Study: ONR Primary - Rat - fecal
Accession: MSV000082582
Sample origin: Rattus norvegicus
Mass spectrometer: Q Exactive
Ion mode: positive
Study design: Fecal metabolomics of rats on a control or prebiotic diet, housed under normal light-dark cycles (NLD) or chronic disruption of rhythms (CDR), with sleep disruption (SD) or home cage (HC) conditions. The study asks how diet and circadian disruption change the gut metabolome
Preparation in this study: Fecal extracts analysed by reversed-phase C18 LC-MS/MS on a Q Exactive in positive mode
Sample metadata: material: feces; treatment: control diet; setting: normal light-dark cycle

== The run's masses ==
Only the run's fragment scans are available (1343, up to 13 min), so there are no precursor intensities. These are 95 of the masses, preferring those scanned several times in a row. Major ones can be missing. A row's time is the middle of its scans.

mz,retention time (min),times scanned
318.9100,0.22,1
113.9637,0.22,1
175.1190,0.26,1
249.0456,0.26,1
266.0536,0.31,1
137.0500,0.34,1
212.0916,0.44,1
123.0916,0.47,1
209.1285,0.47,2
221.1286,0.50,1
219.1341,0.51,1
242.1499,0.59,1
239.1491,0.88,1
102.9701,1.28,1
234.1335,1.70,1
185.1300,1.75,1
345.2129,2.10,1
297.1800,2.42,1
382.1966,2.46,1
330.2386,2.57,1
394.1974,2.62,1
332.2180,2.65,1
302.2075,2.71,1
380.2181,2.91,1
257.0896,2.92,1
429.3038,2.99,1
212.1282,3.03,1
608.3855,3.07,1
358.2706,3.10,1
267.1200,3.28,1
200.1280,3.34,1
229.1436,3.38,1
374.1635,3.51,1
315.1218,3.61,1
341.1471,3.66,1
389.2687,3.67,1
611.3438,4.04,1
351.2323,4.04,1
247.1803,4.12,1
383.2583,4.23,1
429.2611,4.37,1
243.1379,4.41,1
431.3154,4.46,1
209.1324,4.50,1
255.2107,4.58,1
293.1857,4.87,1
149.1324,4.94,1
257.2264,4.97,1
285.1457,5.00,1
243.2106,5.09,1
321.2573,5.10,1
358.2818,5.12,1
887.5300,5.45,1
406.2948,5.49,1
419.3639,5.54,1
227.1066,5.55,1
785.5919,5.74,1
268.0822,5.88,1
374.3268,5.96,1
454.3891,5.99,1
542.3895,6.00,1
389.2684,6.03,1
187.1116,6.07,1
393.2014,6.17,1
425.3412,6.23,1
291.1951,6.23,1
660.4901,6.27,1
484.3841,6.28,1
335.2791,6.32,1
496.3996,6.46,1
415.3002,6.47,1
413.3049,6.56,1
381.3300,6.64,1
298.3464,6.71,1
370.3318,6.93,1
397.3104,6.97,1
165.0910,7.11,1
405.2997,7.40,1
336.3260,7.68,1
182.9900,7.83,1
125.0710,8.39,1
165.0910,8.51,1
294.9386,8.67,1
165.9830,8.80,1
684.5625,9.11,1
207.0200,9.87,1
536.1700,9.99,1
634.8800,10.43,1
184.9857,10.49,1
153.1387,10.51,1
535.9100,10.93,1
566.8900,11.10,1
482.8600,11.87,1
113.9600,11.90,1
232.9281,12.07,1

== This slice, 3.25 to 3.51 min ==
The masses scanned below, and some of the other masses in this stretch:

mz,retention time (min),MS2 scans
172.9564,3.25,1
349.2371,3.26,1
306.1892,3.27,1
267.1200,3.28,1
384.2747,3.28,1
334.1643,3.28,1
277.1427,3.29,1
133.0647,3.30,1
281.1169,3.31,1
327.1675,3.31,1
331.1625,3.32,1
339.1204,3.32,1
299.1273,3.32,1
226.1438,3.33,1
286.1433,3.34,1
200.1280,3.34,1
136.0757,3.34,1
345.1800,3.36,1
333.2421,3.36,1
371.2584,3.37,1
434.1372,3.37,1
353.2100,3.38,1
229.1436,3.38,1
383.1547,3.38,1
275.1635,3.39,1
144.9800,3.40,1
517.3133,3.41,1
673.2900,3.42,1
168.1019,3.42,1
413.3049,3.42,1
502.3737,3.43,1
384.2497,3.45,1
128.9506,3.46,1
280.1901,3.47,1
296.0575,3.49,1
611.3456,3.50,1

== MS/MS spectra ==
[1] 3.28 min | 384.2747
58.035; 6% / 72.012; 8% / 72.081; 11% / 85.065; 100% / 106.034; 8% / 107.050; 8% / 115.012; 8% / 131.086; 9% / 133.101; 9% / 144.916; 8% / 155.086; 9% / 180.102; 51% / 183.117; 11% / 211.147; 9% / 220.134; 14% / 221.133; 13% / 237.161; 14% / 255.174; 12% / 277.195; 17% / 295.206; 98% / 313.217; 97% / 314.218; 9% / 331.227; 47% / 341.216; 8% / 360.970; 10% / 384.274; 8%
The ion is C21H38NO5+. Estimated probability 0.91.
Peak assignments: 85.065 = C5H9O+; 107.050 = C7H7O+; 131.086 = C10H11+; 133.101 = C10H13+; 155.086 = C12H11+; 180.102 = C10H14NO2+; 183.117 = C14H15+; 255.174 = C18H23O+; 295.206 = C21H27O+; 313.217 = C21H29O2+; 331.227 = C21H31O3+ (2 H2O + NH3 lost); 384.274 = precursor

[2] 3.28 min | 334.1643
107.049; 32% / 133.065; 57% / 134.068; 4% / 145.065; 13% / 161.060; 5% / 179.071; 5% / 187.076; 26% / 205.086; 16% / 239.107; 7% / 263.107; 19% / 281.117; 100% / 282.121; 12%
Ion C18H24NO5+, likely [M+NH4]+ of C18H20O5; structure open. Estimated probability 0.98.
Peak assignments: 107.049 = C7H7O+; 133.065 = C9H9O+; 145.065 = C10H9O+; 161.060 = C10H9O2+; 179.071 = C10H11O3+; 187.076 = C12H11O2+; 205.086 = C12H13O3+; 239.107 = C16H15O2+; 263.107 = C18H15O2+; 281.117 = C18H17O3+ (2 H2O + NH3 lost)

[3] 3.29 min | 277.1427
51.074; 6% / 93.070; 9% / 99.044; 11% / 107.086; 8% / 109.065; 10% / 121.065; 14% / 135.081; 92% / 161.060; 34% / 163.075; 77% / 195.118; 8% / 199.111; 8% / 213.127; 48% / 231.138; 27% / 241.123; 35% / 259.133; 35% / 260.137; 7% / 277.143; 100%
The ion is C16H21O4+. Estimated probability 0.99.
Peak assignments: 93.070 = C7H9+; 99.044 = C5H7O2+; 107.086 = C8H11+; 109.065 = C7H9O+; 121.065 = C8H9O+; 135.081 = C9H11O+; 161.060 = C10H9O2+; 163.075 = C10H11O2+; 199.111 = C14H15O+ (C2H6O3 lost); 213.127 = C15H17O+ (CH2O2 + H2O lost); 231.138 = C15H19O2+ (CH2O2 lost); 241.123 = C16H17O2+ (2 H2O lost); 259.133 = C16H19O3+ (H2O lost); 277.143 = precursor

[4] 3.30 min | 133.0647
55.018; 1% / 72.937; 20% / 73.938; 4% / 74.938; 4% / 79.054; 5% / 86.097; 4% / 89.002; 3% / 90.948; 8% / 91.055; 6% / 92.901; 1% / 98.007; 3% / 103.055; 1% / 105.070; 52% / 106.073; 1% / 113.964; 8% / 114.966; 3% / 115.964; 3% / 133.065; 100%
The ion is C9H9O+. Estimated probability 1.00.
Possible structures (probability): indan-2-one, O=C1Cc2ccccc2C1 as [M+H]+: 0.06; Phenylacetylcarbinol, CC(=O)C(O)c1ccccc1 as [M+H-H2O]+: 0.05; other: 0.89
Peak assignments: 79.054 = C6H7+ (C3H2O lost); 91.055 = C7H7+ (C2H2O lost); 105.070 = C8H9+ (CO lost); 133.065 = precursor

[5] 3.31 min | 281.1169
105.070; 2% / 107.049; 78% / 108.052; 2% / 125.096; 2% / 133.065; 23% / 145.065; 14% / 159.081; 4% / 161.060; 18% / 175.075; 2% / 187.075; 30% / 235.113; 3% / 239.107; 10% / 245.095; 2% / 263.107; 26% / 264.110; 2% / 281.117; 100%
Elutes with scan 2, and the two masses fit one molecule, C18H20O5, as [M+NH4]+ there and [M+H-2H2O]+ here. So this ion is probably C18H17O3+.
Peak assignments: 107.049 = C7H7O+; 133.065 = C9H9O+; 145.065 = C10H9O+; 159.081 = C11H11O+; 161.060 = C10H9O2+; 187.075 = C12H11O2+ (C6H6O lost); 239.107 = C16H15O2+ (C2H2O lost); 263.107 = C18H15O2+ (H2O lost); 281.117 = precursor

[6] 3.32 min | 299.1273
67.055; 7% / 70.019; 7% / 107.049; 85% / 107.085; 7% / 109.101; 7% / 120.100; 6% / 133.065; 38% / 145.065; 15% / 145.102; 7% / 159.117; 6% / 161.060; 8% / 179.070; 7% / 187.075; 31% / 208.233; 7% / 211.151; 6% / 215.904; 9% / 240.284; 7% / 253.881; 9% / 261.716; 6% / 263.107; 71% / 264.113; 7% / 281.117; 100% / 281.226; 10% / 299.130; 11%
Comes out with scan 2, and together they fit one molecule, C18H20O5, as [M+NH4]+ there and [M+H-H2O]+ here. Without that clue: Level 3: C18H18O4 | [M+H]+ | Enterolactone or isomer | O=C1OCC(Cc2cccc(O)c2)C1Cc1cccc(O)c1. Class: Lignans, neolignans and related compounds > Furanoid lignans.
Peak assignments: 107.049 = C7H7O+; 133.065 = C9H9O+; 145.065 = C10H9O+; 161.060 = C10H9O2+; 179.070 = C10H11O3+; 187.075 = C12H11O2+; 263.107 = C18H15O2+ (2 H2O lost); 281.117 = C18H17O3+ (H2O lost); 299.130 = precursor

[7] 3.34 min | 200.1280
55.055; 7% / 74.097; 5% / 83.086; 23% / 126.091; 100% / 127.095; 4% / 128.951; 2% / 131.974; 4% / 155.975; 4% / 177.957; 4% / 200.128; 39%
Ion C10H18NO3+, likely [M+H]+ of C10H17NO3; structure open. Estimated probability 0.95.
Peak assignments: 55.055 = C4H7+; 74.097 = C4H12N+; 83.086 = C6H11+; 126.091 = C7H12NO+ (C3H6O2 lost); 200.128 = precursor

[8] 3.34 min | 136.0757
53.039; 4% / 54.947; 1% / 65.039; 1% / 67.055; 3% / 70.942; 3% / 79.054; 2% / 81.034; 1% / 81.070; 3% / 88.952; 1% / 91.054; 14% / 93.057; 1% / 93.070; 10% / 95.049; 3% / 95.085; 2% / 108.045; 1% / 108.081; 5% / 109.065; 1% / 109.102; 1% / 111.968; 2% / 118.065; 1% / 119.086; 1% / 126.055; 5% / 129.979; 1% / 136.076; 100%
The ion is C8H10NO+. Estimated probability 1.00.
Peak assignments: 53.039 = C4H5+ (C4H5NO lost); 65.039 = C5H5+ (C3H5NO lost); 67.055 = C5H7+ (C3H3NO lost); 79.054 = C6H7+ (C2H3NO lost); 81.034 = C5H5O+ (C3H5N lost); 81.070 = C6H9+ (C2HNO lost); 91.054 = C7H7+ (CH3NO lost); 93.070 = C7H9+ (HNCO lost); 95.049 = C6H7O+ (C2H3N lost); 108.045 = C6H6NO+ (C2H4 lost); 108.081 = C7H10N+ (CO lost); 109.065 = C7H9O+ (HCN lost); 118.065 = C8H8N+ (H2O lost); 136.076 = precursor

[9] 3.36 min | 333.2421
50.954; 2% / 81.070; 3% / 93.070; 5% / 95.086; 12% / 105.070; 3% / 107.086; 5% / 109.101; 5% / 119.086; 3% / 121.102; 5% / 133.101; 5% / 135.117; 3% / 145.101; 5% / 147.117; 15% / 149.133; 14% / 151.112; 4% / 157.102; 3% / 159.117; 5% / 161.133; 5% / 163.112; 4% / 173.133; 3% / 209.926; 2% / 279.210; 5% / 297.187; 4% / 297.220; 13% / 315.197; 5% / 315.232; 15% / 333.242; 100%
Ion C21H33O3+, likely [M+H]+ of C21H32O3; structure open. Estimated probability 0.89.
Possible structures for C21H32O3 [M+H]+ (probability): CC12CCC3C(CCC4CC(O)CCC43C)C1CC=C2C(=O)CO (in silico): 0.10; Alfaxalone, CC(=O)C1CCC2C3CCC4CC(O)CCC4(C)C3C(=O)CC12C: 0.07; CC(=O)C1=CC(O)C2C3CCC4CC(O)CCC4(C)C3CCC12C: 0.06; CC(=O)C1CC2C3CCC4CC(O)CCC4(C)C3CCC2(C)C1=O: 0.04; CC(=O)C12OC1CC1C3CCC4CC(O)CCC4(C)C3CCC12C: 0.03; other: 0.70
Peak assignments: 81.070 = C6H9+; 93.070 = C7H9+; 95.086 = C7H11+; 105.070 = C8H9+; 107.086 = C8H11+; 109.101 = C8H13+; 119.086 = C9H11+; 121.102 = C9H13+; 133.101 = C10H13+; 135.117 = C10H15+; 145.101 = C11H13+; 147.117 = C11H15+; 149.133 = C11H17+; 151.112 = C10H15O+; 157.102 = C12H13+; 159.117 = C12H15+; 161.133 = C12H17+; 163.112 = C11H15O+; 173.133 = C13H17+; 279.210 = C21H27+ (3 H2O lost); 297.220 = C21H29O+ (2 H2O lost); 315.232 = C21H31O2+ (H2O lost); 333.242 = precursor

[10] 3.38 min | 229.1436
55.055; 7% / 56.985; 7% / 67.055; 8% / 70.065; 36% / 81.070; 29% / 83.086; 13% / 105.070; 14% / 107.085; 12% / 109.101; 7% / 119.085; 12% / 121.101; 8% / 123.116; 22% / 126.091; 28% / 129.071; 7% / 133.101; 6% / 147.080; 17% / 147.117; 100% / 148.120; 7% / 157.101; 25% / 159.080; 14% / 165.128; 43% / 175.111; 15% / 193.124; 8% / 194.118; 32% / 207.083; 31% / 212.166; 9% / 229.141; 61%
Losses from the precursor: 3 H2O to 175.111, CH2O2 + H2O to 165.128, C6H10O4 to 83.086. Low-mass fragments fit 165.128 C11H17O+, 123.116 C9H15+, 121.101 C9H13+, 109.101 C8H13+, 107.085 C8H11+, 83.086 C6H11+, 81.070 C6H9+, 70.065 C4H8N+, 67.055 C5H7+, 55.055 C4H7+. Often a marker: 70.065 (proline immonium); isomers are possible. No formula scored well. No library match.

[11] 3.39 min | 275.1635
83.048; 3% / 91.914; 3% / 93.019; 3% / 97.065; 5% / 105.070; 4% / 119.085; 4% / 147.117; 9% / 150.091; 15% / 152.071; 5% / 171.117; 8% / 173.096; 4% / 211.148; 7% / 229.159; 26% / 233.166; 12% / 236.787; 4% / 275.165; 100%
Ion C17H23O3+, likely [M+H]+ of C17H22O3; structure open. Estimated probability 0.78.
Possible structures for C17H22O3 [M+H]+ (probability): CC12CCCC3(OC1=O)C2CC=C1CC(=O)CCC13C: 0.41; CC12CCC(=O)C=C1CCC1C2=CCCC1(C)C(=O)O: 0.07; CC1(C(=O)O)CCCC2(C)C3=CC(=O)CCC3=CCC12: 0.06; CC12CCC3C4COC(=O)C=C4CCC3C1CCC2=O: 0.03; other: 0.43
Peak assignments: 97.065 = C6H9O+; 105.070 = C8H9+; 119.085 = C9H11+; 147.117 = C11H15+; 171.117 = C13H15+; 173.096 = C12H13O+; 211.148 = C16H19+ (CH2O2 + H2O lost); 229.159 = C16H21O+ (CH2O2 lost); 275.165 = precursor

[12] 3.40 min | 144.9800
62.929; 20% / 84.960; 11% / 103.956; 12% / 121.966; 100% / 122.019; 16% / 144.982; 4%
Likely inorganic or metal-containing ion. Estimated probability 0.80.

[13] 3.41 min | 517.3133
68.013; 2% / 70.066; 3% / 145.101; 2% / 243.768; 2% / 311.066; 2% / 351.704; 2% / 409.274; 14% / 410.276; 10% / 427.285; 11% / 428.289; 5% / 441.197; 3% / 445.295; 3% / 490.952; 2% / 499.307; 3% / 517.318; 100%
Low-mass fragments fit 145.101 C11H13+, 70.066 C4H8N+, 68.013 C3H2NO+. Often a marker: 70.066 (proline immonium); isomers are possible. No formula scored well. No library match.

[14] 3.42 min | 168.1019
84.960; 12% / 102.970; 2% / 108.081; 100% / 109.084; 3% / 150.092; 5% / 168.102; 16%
Ion C9H14NO2+, likely [M+H]+ of C9H13NO2; structure open. Estimated probability 0.99.
Peak assignments: 108.081 = C7H10N+ (C2H4O2 lost); 150.092 = C9H12NO+ (H2O lost); 168.102 = precursor

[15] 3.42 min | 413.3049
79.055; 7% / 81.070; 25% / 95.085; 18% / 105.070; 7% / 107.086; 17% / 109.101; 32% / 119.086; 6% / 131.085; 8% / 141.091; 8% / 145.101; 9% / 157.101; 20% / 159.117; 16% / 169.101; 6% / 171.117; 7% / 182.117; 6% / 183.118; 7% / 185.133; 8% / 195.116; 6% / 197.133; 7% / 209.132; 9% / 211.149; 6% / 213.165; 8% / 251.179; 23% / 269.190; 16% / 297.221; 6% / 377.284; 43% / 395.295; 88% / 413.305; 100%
The ion is C27H41O3+. Estimated probability 1.00. Class: Steroids and steroid derivatives.
Peak assignments: 79.055 = C6H7+; 81.070 = C6H9+; 95.085 = C7H11+; 105.070 = C8H9+; 107.086 = C8H11+; 109.101 = C8H13+; 119.086 = C9H11+; 131.085 = C10H11+; 141.091 = C8H13O2+; 145.101 = C11H13+; 157.101 = C12H13+; 159.117 = C12H15+; 169.101 = C13H13+; 171.117 = C13H15+; 185.133 = C14H17+; 197.133 = C15H17+; 209.132 = C16H17+; 211.149 = C16H19+; 213.165 = C16H21+; 251.179 = C19H23+; 269.190 = C19H25O+; 297.221 = C21H29O+; 377.284 = C27H37O+ (2 H2O lost); 395.295 = C27H39O2+ (H2O lost); 413.305 = precursor

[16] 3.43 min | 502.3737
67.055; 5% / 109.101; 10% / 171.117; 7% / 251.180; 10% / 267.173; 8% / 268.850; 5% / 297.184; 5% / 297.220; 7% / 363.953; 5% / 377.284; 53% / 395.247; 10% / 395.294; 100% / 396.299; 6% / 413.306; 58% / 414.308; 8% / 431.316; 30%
Ion C27H52NO7+, likely [M+NH4]+ of C27H48O7; structure open. Much of the strong signal is not assigned to this ion.

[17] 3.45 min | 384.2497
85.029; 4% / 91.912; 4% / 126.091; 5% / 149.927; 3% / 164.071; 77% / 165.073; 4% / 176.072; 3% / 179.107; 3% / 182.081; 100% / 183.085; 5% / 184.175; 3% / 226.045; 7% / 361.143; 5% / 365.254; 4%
Ranked ion formulas (unconfirmed): C19H34N3O5+, score 0.62. Top candidate: [M+H]+ of C19H33N3O5. Assuming C19H34N3O5+: fragments: 182.081 C9H12NO3+, 164.071 C9H10NO2+, 126.091 C7H12NO+, 85.029 C4H5O2+. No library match.

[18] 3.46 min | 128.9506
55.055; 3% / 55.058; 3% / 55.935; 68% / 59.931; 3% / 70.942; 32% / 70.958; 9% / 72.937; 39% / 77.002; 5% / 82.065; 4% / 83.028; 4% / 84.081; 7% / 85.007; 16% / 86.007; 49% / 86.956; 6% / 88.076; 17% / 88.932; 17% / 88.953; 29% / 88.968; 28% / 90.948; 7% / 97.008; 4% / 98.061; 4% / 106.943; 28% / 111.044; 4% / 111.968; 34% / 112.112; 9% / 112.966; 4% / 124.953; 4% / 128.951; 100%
Likely inorganic or metal-containing ion. Estimated probability 0.80.

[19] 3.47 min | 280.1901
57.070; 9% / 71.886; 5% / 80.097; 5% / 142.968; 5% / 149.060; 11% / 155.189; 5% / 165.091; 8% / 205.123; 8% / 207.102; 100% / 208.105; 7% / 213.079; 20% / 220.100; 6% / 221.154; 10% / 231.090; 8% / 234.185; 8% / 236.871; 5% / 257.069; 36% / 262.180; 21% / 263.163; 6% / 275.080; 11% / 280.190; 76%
The ion is C16H26NO3+. Estimated probability 0.91.
Peak assignments: 57.070 = C4H9+; 149.060 = C9H9O2+; 165.091 = C10H13O2+; 205.123 = C13H17O2+ (C3H9NO lost); 207.102 = C12H15O3+ (C4H11N lost); 221.154 = C14H21O2+ (C2H5NO lost); 234.185 = C15H24NO+ (CH2O2 lost); 262.180 = C16H24NO2+ (H2O lost); 280.190 = precursor

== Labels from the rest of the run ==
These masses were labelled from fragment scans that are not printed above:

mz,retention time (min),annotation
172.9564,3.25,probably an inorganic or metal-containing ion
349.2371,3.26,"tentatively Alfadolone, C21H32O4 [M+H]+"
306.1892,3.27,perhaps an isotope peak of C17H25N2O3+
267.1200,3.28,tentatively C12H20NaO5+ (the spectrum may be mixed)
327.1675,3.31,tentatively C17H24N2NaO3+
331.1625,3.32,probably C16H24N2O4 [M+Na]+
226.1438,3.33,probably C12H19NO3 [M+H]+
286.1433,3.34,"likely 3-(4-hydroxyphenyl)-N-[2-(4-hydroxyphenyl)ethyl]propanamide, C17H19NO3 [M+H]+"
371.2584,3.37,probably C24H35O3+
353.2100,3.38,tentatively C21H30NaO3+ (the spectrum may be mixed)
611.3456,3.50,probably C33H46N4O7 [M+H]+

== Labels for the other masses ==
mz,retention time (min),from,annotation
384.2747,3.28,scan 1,C21H38NO5+
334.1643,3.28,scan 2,probably C18H20O5 [M+NH4]+
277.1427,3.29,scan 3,C16H21O4+
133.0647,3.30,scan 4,C9H9O+
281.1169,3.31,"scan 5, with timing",probably [M+H-H2O]+ of the molecule that gives 299.1273 (tentatively Enterolactone or an isomer)
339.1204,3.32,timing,probably [M+Na]+ of the molecule that gives 334.1643 (C18H20O5)
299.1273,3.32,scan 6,"tentatively Enterolactone or an isomer, C18H18O4 [M+H]+"
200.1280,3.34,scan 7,probably C10H17NO3 [M+H]+
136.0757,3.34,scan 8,C8H10NO+
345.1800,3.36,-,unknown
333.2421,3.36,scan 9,probably C21H32O3 [M+H]+
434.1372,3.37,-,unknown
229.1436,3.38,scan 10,unknown
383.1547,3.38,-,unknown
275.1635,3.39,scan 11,probably C17H22O3 [M+H]+
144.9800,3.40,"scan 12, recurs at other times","probably an inorganic or metal-containing ion (perhaps background, or a peak's tail)"
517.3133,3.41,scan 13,unknown
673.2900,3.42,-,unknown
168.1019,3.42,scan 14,probably C9H13NO2 [M+H]+
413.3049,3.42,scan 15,C27H41O3+
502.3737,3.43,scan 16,probably C27H48O7 [M+NH4]+ (the spectrum may be mixed)
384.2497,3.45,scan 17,unknown
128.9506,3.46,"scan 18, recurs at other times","probably an inorganic or metal-containing ion (perhaps background, or a peak's tail)"
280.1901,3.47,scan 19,C16H26NO3+
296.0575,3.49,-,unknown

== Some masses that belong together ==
- At 3.28 min, 2 masses probably come from one molecule, C18H20O5: 334.1643 [M+NH4]+ and 339.1204 [M+Na]+.
- At 3.32 min, 2 masses probably come from one molecule, tentatively Enterolactone or an isomer (C18H18O4): 299.1273 [M+H]+ and 281.1169 [M+H-H2O]+.